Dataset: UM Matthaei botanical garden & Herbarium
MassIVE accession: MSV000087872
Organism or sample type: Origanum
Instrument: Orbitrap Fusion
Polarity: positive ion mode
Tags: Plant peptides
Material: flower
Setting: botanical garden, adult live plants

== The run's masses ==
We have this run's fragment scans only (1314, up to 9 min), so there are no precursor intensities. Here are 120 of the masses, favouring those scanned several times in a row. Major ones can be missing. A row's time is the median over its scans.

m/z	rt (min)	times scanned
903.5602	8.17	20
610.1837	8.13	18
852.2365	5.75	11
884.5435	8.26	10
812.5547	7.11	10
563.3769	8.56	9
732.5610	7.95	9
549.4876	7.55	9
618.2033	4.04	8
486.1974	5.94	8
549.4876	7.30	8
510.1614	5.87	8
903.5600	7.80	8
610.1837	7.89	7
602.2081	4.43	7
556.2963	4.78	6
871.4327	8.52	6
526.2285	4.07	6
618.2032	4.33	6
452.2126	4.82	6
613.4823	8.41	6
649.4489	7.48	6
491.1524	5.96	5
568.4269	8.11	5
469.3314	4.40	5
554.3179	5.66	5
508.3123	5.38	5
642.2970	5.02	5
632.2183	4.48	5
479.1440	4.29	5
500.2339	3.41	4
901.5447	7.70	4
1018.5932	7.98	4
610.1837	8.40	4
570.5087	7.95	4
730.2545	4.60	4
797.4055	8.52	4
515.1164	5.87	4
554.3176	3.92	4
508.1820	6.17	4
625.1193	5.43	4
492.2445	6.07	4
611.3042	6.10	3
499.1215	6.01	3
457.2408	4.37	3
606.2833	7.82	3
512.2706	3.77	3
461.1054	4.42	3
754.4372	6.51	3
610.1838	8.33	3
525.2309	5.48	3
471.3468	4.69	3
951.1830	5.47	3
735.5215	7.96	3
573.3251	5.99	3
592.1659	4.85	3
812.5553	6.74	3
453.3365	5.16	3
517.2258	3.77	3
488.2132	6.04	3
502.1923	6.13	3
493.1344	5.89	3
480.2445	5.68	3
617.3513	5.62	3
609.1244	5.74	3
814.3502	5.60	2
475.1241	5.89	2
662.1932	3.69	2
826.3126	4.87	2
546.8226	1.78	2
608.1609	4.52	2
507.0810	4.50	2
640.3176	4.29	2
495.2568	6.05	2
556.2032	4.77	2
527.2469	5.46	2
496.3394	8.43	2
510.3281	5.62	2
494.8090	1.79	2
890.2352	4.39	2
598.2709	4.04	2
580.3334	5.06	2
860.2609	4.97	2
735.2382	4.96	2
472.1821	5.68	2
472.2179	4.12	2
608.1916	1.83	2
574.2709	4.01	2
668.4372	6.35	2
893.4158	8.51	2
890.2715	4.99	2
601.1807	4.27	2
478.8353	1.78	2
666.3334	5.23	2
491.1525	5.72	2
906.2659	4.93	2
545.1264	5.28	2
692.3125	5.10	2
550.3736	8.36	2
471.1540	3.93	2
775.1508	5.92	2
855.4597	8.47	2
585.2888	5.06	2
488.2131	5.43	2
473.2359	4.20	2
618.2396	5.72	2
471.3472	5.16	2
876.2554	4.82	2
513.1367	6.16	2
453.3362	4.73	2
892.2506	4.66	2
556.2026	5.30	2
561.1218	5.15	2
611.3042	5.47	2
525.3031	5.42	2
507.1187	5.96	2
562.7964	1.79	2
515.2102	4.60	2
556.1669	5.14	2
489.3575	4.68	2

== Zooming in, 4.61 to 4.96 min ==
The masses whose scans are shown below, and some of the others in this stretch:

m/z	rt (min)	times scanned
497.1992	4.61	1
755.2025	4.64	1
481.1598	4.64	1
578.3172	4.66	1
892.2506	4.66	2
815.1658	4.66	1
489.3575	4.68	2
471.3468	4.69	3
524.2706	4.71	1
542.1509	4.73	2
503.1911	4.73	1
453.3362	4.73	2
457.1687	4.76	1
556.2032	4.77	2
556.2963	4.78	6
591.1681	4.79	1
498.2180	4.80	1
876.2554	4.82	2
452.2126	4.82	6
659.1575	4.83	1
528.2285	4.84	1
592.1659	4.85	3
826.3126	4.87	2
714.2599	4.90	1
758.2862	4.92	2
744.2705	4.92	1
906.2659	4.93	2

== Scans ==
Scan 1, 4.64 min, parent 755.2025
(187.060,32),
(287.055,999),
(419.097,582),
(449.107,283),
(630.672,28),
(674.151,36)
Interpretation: Tentative composition C33H39O20+.
Peak formulas, by exact mass: 449.107 C21H21O11+; 419.097 C20H19O10+; 287.055 C15H11O6+
Candidates for C33H38O20 [M+H]+, with the chance of each: CC(O)(CC(=O)O)CC(=O)OCC1OC(Oc2c(-c3ccc(O)cc3)oc3cc(OC4OC(CO)C(O)C(O)C4O)cc(O)c3c2=O)C(O)C(O)C1O 0.11; other 0.89

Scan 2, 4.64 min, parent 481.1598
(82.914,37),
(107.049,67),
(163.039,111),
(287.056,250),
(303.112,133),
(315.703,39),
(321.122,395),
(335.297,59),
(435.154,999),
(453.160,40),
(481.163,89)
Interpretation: Precursor loses CH2O2 to 435.154. Formula candidates: C25H25N2O8+ 0.82. Top candidate: [M+H]+ of C25H24N2O8. If C25H25N2O8+: assigned ions: 435.154 C24H23N2O6+, 303.112 C19H15N2O2+, 287.056 C15H11O6+, 163.039 C9H7O3+, 107.049 C7H7O+.

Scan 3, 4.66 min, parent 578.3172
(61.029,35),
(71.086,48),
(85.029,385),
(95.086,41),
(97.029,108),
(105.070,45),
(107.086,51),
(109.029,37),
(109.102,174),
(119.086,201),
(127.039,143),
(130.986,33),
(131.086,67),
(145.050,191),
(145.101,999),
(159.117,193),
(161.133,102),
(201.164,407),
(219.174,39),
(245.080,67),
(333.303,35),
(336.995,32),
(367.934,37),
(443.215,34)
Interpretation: C27H48NO12+; most likely C27H44O12 as [M+NH4]+. No structure assigned.
Peak formulas, by exact mass: 245.080 C14H13O4+; 201.164 C15H21+; 161.133 C12H17+; 159.117 C12H15+; 145.101 C11H13+; 145.050 C6H9O4+; 131.086 C10H11+; 127.039 C6H7O3+; 119.086 C9H11+; 109.102 C8H13+; 107.086 C8H11+; 105.070 C8H9+; 97.029 C5H5O2+; 95.086 C7H11+; 85.029 C4H5O2+; 71.086 C5H11+

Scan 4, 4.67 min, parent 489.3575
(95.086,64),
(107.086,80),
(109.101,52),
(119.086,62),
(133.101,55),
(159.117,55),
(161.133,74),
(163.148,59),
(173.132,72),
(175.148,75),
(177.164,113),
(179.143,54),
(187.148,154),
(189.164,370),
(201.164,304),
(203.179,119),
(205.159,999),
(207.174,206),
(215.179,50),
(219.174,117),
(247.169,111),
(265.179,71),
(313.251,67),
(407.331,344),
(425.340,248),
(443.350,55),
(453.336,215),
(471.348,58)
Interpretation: Tentative: euscaphic acid (C30H48O5, [M+H]+), CC1CCC2(C(=O)O)CCC3(C)C(=CCC4C5(C)CC(O)C(O)C(C)(C)C5CCC43C)C2C1(C)O, or a close isomer. Ambiguous: arjunic acid (CC1(C)CCC2(C(=O)O)CCC3(C)C(=CCC4C5(C)CC(O)C(O)C(C)(C)C5CCC43C)C2C1O) fits too.
Peak formulas, by exact mass: 453.336 C30H45O3+ loss of 2 H2O; 443.350 C29H47O3+ loss of CH2O2; 425.340 C29H45O2+ loss of CH2O2 + H2O; 407.331 C29H43O+; 219.174 C15H23O+; 207.174 C14H23O+; 205.159 C14H21O+; 201.164 C15H21+; 189.164 C14H21+; 187.148 C14H19+; 177.164 C13H21+; 175.148 C13H19+; 173.132 C13H17+; 161.133 C12H17+; 159.117 C12H15+; 133.101 C10H13+; 119.086 C9H11+; 109.101 C8H13+; 107.086 C8H11+

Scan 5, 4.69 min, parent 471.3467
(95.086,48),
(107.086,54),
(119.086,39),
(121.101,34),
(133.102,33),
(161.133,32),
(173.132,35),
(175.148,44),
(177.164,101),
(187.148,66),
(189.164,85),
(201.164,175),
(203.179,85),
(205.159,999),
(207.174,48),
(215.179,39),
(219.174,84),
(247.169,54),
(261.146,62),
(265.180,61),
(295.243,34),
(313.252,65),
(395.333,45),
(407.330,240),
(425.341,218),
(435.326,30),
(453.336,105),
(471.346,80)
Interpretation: Comes out with scan 4, and the two masses fit one molecule, C30H48O5, as [M+H]+ there and [M+H-H2O]+ here. So this ion is probably C30H47O4+.
Peak formulas, by exact mass: 471.346 precursor; 453.336 C30H45O3+ loss of H2O; 425.341 C29H45O2+ loss of CH2O2; 407.330 C29H43O+ loss of CH2O2 + H2O; 395.333 C28H43O+ loss of C2H4O3; 313.252 C22H33O+; 265.180 C16H25O3+; 247.169 C16H23O2+; 219.174 C15H23O+; 207.174 C14H23O+; 205.159 C14H21O+; 203.179 C15H23+; 201.164 C15H21+; 189.164 C14H21+; 187.148 C14H19+; 177.164 C13H21+; 175.148 C13H19+; 107.086 C8H11+; 95.086 C7H11+

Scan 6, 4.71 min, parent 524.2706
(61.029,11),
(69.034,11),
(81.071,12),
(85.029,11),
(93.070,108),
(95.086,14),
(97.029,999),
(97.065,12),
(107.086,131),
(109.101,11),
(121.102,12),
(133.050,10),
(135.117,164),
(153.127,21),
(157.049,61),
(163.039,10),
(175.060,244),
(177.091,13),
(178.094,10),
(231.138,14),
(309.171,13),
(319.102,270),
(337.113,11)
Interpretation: C23H42NO12+; most likely C23H38O12 as [M+NH4]+. No structure assigned.
Peak formulas, by exact mass: 319.102 C13H19O9+; 175.060 C7H11O5+; 157.049 C7H9O4+; 135.117 C10H15+; 107.086 C8H11+; 97.029 C5H5O2+; 93.070 C7H9+

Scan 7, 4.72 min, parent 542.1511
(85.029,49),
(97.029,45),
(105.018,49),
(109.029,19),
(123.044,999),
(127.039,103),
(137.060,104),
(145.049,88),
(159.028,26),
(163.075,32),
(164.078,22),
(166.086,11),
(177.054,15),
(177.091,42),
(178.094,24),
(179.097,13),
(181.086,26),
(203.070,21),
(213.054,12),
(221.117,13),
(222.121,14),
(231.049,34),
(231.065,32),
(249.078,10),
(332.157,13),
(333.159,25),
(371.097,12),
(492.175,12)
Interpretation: C23H28NO14+; most likely C23H24O14 as [M+NH4]+. No structure assigned.
Peak formulas, by exact mass: 177.091 C11H13O2+; 145.049 C6H9O4+; 137.060 C8H9O2+; 127.039 C6H7O3+; 123.044 C7H7O2+; 105.018 C3H5O4+; 97.029 C5H5O2+; 85.029 C4H5O2+

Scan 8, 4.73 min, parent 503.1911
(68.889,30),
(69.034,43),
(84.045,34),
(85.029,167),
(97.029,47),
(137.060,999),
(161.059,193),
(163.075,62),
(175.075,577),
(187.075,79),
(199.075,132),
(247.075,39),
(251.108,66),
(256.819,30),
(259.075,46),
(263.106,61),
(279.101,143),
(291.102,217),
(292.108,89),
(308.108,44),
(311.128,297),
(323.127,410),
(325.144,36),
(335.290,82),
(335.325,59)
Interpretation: Composition C26H31O10+; not identified further.
Peak formulas, by exact mass: 323.127 C20H19O4+; 311.128 C19H19O4+; 291.102 C19H15O3+; 279.101 C18H15O3+; 263.106 C18H15O2+; 259.075 C18H11O2+; 251.108 C17H15O2+; 199.075 C13H11O2+; 187.075 C12H11O2+; 175.075 C11H11O2+; 163.075 C10H11O2+; 161.059 C10H9O2+; 137.060 C8H9O2+; 97.029 C5H5O2+; 85.029 C4H5O2+; 69.034 C4H5O+

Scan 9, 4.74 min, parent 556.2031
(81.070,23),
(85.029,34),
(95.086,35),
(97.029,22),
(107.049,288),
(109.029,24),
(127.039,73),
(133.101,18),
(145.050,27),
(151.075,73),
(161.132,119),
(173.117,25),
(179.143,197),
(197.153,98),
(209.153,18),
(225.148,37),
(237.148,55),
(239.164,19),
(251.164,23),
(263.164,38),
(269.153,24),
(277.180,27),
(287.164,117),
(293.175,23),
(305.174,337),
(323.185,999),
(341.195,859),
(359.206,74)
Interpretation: C25H34NO13+; most likely C25H30O13 as [M+NH4]+. No structure assigned. This scan alone may not settle the call.
Peak formulas, by exact mass: 341.195 C18H29O6+; 323.185 C18H27O5+; 305.174 C18H25O4+; 287.164 C18H23O3+; 237.148 C14H21O3+; 197.153 C12H21O2+; 179.143 C12H19O+; 161.132 C12H17+; 151.075 C9H11O2+; 127.039 C6H7O3+; 107.049 C7H7O+
Candidates for C25H30O13 [M+NH4]+, with the chance of each: O=C(OCc1ccccc1)c1cc(O)ccc1OC1OC(COC2OCC(O)C(O)C2O)C(O)C(O)C1O (in silico) 0.06; O=C(OCc1ccccc1)c1c(O)cccc1OC1OC(COC2OCC(O)C(O)C2O)C(O)C(O)C1O (in silico) 0.04; O=C(OCc1ccccc1)c1ccc(OC2OC(COC3OCC(O)C(O)C3O)C(O)C(O)C2O)cc1O 0.03; other 0.87

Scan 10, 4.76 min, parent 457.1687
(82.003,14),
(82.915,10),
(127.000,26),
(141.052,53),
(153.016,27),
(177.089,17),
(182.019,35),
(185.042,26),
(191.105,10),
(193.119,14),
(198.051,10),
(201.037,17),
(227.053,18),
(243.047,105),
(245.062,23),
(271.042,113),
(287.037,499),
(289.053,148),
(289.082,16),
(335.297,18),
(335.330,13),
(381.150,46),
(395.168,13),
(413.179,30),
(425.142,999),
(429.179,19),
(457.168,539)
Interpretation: C19H30NaO11+; most likely C19H30O11 as [M+Na]+. No structure assigned.
Peak formulas, by exact mass: 457.168 precursor; 425.142 C18H26NaO10+ loss of CH4O; 289.053 C9H14NaO9+; 287.037 C9H12NaO9+; 271.042 C9H12NaO8+; 243.047 C8H12NaO7+; 141.052 C5H10NaO3+

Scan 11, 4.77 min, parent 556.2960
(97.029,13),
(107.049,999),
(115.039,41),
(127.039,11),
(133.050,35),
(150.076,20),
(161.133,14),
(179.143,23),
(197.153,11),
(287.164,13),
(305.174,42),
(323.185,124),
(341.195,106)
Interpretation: C24H46NO13+; most likely C24H42O13 as [M+NH4]+. No structure assigned.
Peak formulas, by exact mass: 305.174 C18H25O4+; 115.039 C5H7O3+; 107.049 C7H7O+

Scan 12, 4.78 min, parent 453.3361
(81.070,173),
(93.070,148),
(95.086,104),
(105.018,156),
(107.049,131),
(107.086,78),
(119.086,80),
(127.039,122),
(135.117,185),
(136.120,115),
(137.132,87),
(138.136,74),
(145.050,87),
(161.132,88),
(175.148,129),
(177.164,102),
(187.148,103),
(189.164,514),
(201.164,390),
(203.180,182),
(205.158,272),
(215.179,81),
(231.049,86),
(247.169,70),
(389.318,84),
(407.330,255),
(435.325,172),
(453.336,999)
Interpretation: Appears at about the same time as scan 4, and the two masses fit one molecule, C30H48O5, as [M+H]+ there and [M+H-2H2O]+ here. So this ion is probably C30H45O3+.
Peak formulas, by exact mass: 453.336 precursor; 435.325 C30H43O2+ loss of H2O; 407.330 C29H43O+ loss of CH2O2; 247.169 C16H23O2+; 215.179 C16H23+; 205.158 C14H21O+; 203.180 C15H23+; 201.164 C15H21+; 189.164 C14H21+; 187.148 C14H19+; 177.164 C13H21+; 175.148 C13H19+; 161.132 C12H17+; 137.132 C10H17+; 135.117 C10H15+; 127.039 C6H7O3+; 119.086 C9H11+; 107.086 C8H11+; 107.049 C7H7O+; 95.086 C7H11+; 93.070 C7H9+; 81.070 C6H9+

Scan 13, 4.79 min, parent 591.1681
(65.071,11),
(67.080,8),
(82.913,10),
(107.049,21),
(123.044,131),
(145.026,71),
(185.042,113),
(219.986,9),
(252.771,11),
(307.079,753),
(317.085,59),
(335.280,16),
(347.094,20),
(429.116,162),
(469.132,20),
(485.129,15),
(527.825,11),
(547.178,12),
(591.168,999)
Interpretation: Composition C26H32NaO14+; not identified further.
Peak formulas, by exact mass: 591.168 precursor; 429.116 C20H22NaO9+; 317.085 C11H18NaO9+; 307.079 C13H16NaO7+; 185.042 C6H10NaO5+; 145.026 C7H6NaO2+; 123.044 C7H7O2+

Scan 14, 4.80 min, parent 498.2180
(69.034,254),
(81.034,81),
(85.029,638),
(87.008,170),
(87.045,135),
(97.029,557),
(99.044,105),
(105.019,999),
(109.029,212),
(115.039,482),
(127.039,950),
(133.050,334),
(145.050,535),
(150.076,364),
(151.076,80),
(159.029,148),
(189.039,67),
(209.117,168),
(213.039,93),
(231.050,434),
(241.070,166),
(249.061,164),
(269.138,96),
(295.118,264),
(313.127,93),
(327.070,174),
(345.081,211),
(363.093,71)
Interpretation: Composition C20H36NO13+; not identified further.
Peak formulas, by exact mass: 269.138 C14H21O5+; 249.061 C9H13O8+; 241.070 C11H13O6+; 231.050 C9H11O7+; 213.039 C9H9O6+; 209.117 C12H17O3+; 189.039 C7H9O6+; 159.029 C6H7O5+; 151.076 C9H11O2+; 150.076 C5H12NO4+; 145.050 C6H9O4+; 133.050 C5H9O4+; 127.039 C6H7O3+; 115.039 C5H7O3+; 109.029 C6H5O2+; 105.019 C3H5O4+; 99.044 C5H7O2+; 97.029 C5H5O2+; 87.045 C4H7O2+; 87.008 C3H3O3+; 85.029 C4H5O2+; 81.034 C5H5O+; 69.034 C4H5O+

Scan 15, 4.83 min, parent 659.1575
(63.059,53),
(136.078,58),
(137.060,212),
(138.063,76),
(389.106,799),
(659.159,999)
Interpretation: C29H32NaO16+; most likely C29H32O16 as [M+Na]+. No structure assigned.
Peak formulas, by exact mass: 659.159 precursor; 389.106 C14H22NaO11+; 137.060 C8H9O2+

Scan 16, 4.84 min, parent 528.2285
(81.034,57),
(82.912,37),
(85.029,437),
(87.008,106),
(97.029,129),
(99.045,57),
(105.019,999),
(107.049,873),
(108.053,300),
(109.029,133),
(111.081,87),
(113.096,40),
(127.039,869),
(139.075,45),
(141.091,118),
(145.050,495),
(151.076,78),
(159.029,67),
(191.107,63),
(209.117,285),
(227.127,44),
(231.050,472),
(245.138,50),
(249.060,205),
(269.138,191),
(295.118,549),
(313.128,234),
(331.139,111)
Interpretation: C21H38NO14+; most likely C21H34O14 as [M+NH4]+. No structure assigned.
Peak formulas, by exact mass: 331.139 C15H23O8+; 269.138 C14H21O5+; 249.060 C9H13O8+; 245.138 C12H21O5+; 231.050 C9H11O7+; 227.127 C12H19O4+; 209.117 C12H17O3+; 191.107 C12H15O2+; 159.029 C6H7O5+; 151.076 C9H11O2+; 145.050 C6H9O4+; 141.091 C8H13O2+; 139.075 C8H11O2+; 127.039 C6H7O3+; 111.081 C7H11O+; 109.029 C6H5O2+; 107.049 C7H7O+; 105.019 C3H5O4+; 99.045 C5H7O2+; 97.029 C5H5O2+; 87.008 C3H3O3+; 85.029 C4H5O2+; 81.034 C5H5O+

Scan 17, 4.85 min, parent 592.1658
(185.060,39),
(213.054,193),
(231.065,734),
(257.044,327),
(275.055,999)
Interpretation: C27H30NO14+ fits the precursor's mass; [M+NH4]+ of C27H26O14. Structure not assigned.
Peak formulas, by exact mass: 275.055 C14H11O6+; 257.044 C14H9O5+; 231.065 C13H11O4+; 213.054 C13H9O3+

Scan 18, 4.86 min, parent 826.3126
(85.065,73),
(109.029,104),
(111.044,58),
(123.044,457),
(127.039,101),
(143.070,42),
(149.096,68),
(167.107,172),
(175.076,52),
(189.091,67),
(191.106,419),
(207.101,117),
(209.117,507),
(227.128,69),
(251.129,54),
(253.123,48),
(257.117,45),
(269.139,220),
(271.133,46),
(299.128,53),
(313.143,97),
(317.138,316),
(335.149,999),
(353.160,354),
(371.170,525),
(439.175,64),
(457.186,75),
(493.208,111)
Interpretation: C38H52NO19+; most likely C38H48O19 as [M+NH4]+. No structure assigned.
Peak formulas, by exact mass: 493.208 C25H33O10+; 457.186 C25H29O8+; 439.175 C25H27O7+; 371.170 C18H27O8+; 353.160 C18H25O7+; 335.149 C18H23O6+; 317.138 C18H21O5+; 313.143 C19H21O4+; 299.128 C18H19O4+; 271.133 C17H19O3+; 269.139 C14H21O5+; 257.117 C16H17O3+; 253.123 C17H17O2+; 251.129 C14H19O4+; 227.128 C12H19O4+; 209.117 C12H17O3+; 207.101 C12H15O3+; 191.106 C12H15O2+; 189.091 C12H13O2+; 175.076 C11H11O2+; 167.107 C10H15O2+; 149.096 C10H13O+; 143.070 C7H11O3+; 127.039 C6H7O3+; 123.044 C7H7O2+; 111.044 C6H7O2+; 109.029 C6H5O2+; 85.065 C5H9O+

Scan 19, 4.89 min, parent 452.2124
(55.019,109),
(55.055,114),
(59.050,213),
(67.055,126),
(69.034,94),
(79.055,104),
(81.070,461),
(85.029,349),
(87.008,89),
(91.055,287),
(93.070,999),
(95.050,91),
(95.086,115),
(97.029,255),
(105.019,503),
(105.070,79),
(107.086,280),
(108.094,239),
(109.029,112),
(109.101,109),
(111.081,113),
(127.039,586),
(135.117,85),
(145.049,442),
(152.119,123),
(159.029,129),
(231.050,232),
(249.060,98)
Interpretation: Comes out with scan 10, and the two masses fit one molecule, C19H30O11, as [M+Na]+ there and [M+NH4]+ here. The ion is then C19H34NO11+.
Peak formulas, by exact mass: 249.060 C9H13O8+; 231.050 C9H11O7+; 159.029 C6H7O5+; 145.049 C6H9O4+; 135.117 C10H15+; 127.039 C6H7O3+; 111.081 C7H11O+; 109.101 C8H13+; 109.029 C6H5O2+; 107.086 C8H11+; 105.070 C8H9+; 105.019 C3H5O4+; 97.029 C5H5O2+; 95.086 C7H11+; 95.050 C6H7O+; 93.070 C7H9+; 91.055 C7H7+; 87.008 C3H3O3+; 85.029 C4H5O2+; 81.070 C6H9+; 79.055 C6H7+; 69.034 C4H5O+; 67.055 C5H7+; 59.050 C3H7O+; 55.055 C4H7+; 55.019 C3H3O+

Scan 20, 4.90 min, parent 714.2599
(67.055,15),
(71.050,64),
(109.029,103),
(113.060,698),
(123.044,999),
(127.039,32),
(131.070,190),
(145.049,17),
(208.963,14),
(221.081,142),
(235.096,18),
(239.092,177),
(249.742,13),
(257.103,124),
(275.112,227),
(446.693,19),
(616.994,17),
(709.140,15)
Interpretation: Tentative composition C32H44NO17+.
Peak formulas, by exact mass: 275.112 C12H19O7+; 257.103 C12H17O6+; 239.092 C12H15O5+; 221.081 C12H13O4+; 131.070 C6H11O3+; 123.044 C7H7O2+; 113.060 C6H9O2+; 109.029 C6H5O2+; 71.050 C4H7O+

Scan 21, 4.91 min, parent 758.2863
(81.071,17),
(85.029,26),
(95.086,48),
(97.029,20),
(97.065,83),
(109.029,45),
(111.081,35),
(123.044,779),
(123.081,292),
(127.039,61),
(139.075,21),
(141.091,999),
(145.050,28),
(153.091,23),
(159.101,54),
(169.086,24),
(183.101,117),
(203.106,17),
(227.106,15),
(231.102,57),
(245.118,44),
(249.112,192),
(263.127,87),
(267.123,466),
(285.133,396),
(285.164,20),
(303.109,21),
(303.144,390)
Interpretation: Tentative composition C34H48NO18+.
Peak formulas, by exact mass: 303.144 C14H23O7+; 285.133 C14H21O6+; 267.123 C14H19O5+; 263.127 C15H19O4+; 249.112 C14H17O4+; 245.118 C15H17O3+; 231.102 C14H15O3+; 183.101 C10H15O3+; 159.101 C8H15O3+; 141.091 C8H13O2+; 127.039 C6H7O3+; 123.081 C8H11O+; 123.044 C7H7O2+; 109.029 C6H5O2+; 97.065 C6H9O+; 95.086 C7H11+

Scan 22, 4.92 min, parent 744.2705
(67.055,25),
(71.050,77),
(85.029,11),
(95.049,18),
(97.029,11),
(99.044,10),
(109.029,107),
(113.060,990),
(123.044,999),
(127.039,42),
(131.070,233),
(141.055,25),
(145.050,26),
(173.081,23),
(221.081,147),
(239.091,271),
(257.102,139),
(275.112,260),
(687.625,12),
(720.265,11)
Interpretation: C33H46NO18+; most likely C33H42O18 as [M+NH4]+. No structure assigned.
Peak formulas, by exact mass: 275.112 C12H19O7+; 257.102 C12H17O6+; 239.091 C12H15O5+; 221.081 C12H13O4+; 131.070 C6H11O3+; 127.039 C6H7O3+; 123.044 C7H7O2+; 113.060 C6H9O2+; 109.029 C6H5O2+; 71.050 C4H7O+

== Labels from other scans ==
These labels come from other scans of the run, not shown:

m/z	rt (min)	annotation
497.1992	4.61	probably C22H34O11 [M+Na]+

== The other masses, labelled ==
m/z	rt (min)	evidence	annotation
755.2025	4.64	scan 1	tentatively C33H39O20+
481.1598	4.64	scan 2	unassigned
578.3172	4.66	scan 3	probably C27H44O12 [M+NH4]+
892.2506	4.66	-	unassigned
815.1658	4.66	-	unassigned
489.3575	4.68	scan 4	tentatively euscaphic acid or an isomer, C30H48O5 [M+H]+
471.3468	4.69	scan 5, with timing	probably [M+H-H2O]+ of the molecule that gives 489.3575 (tentatively euscaphic acid or an isomer)
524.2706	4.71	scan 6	probably C23H38O12 [M+NH4]+
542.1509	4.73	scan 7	probably C23H24O14 [M+NH4]+
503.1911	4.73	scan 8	C26H31O10+
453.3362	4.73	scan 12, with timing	probably [M+H-2H2O]+ of the molecule that gives 489.3575 (tentatively euscaphic acid or an isomer)
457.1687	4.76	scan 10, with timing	probably [M+Na]+ of the molecule that gives 452.2126 (C19H30O11)
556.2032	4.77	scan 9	probably C25H30O13 [M+NH4]+
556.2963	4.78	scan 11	probably C24H42O13 [M+NH4]+
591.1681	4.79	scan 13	C26H32NaO14+
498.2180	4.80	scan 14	C20H36NO13+
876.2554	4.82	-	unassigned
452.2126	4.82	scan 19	probably C19H30O11 [M+NH4]+
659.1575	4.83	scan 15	probably C29H32O16 [M+Na]+
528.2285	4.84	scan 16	probably C21H34O14 [M+NH4]+
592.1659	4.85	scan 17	probably C27H26O14 [M+NH4]+
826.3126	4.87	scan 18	probably C38H48O19 [M+NH4]+
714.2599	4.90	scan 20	tentatively C32H44NO17+
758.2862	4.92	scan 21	tentatively C34H48NO18+
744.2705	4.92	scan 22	probably C33H42O18 [M+NH4]+
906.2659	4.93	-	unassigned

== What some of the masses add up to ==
- At 4.68 min, 3 masses probably come from one molecule, tentatively euscaphic acid or an isomer (C30H48O5): 489.3575 [M+H]+, 471.3468 [M+H-H2O]+ and 453.3362 [M+H-2H2O]+.
- At 4.82 min, 2 masses probably come from one molecule, C19H30O11: 452.2126 [M+NH4]+ and 457.1687 [M+Na]+.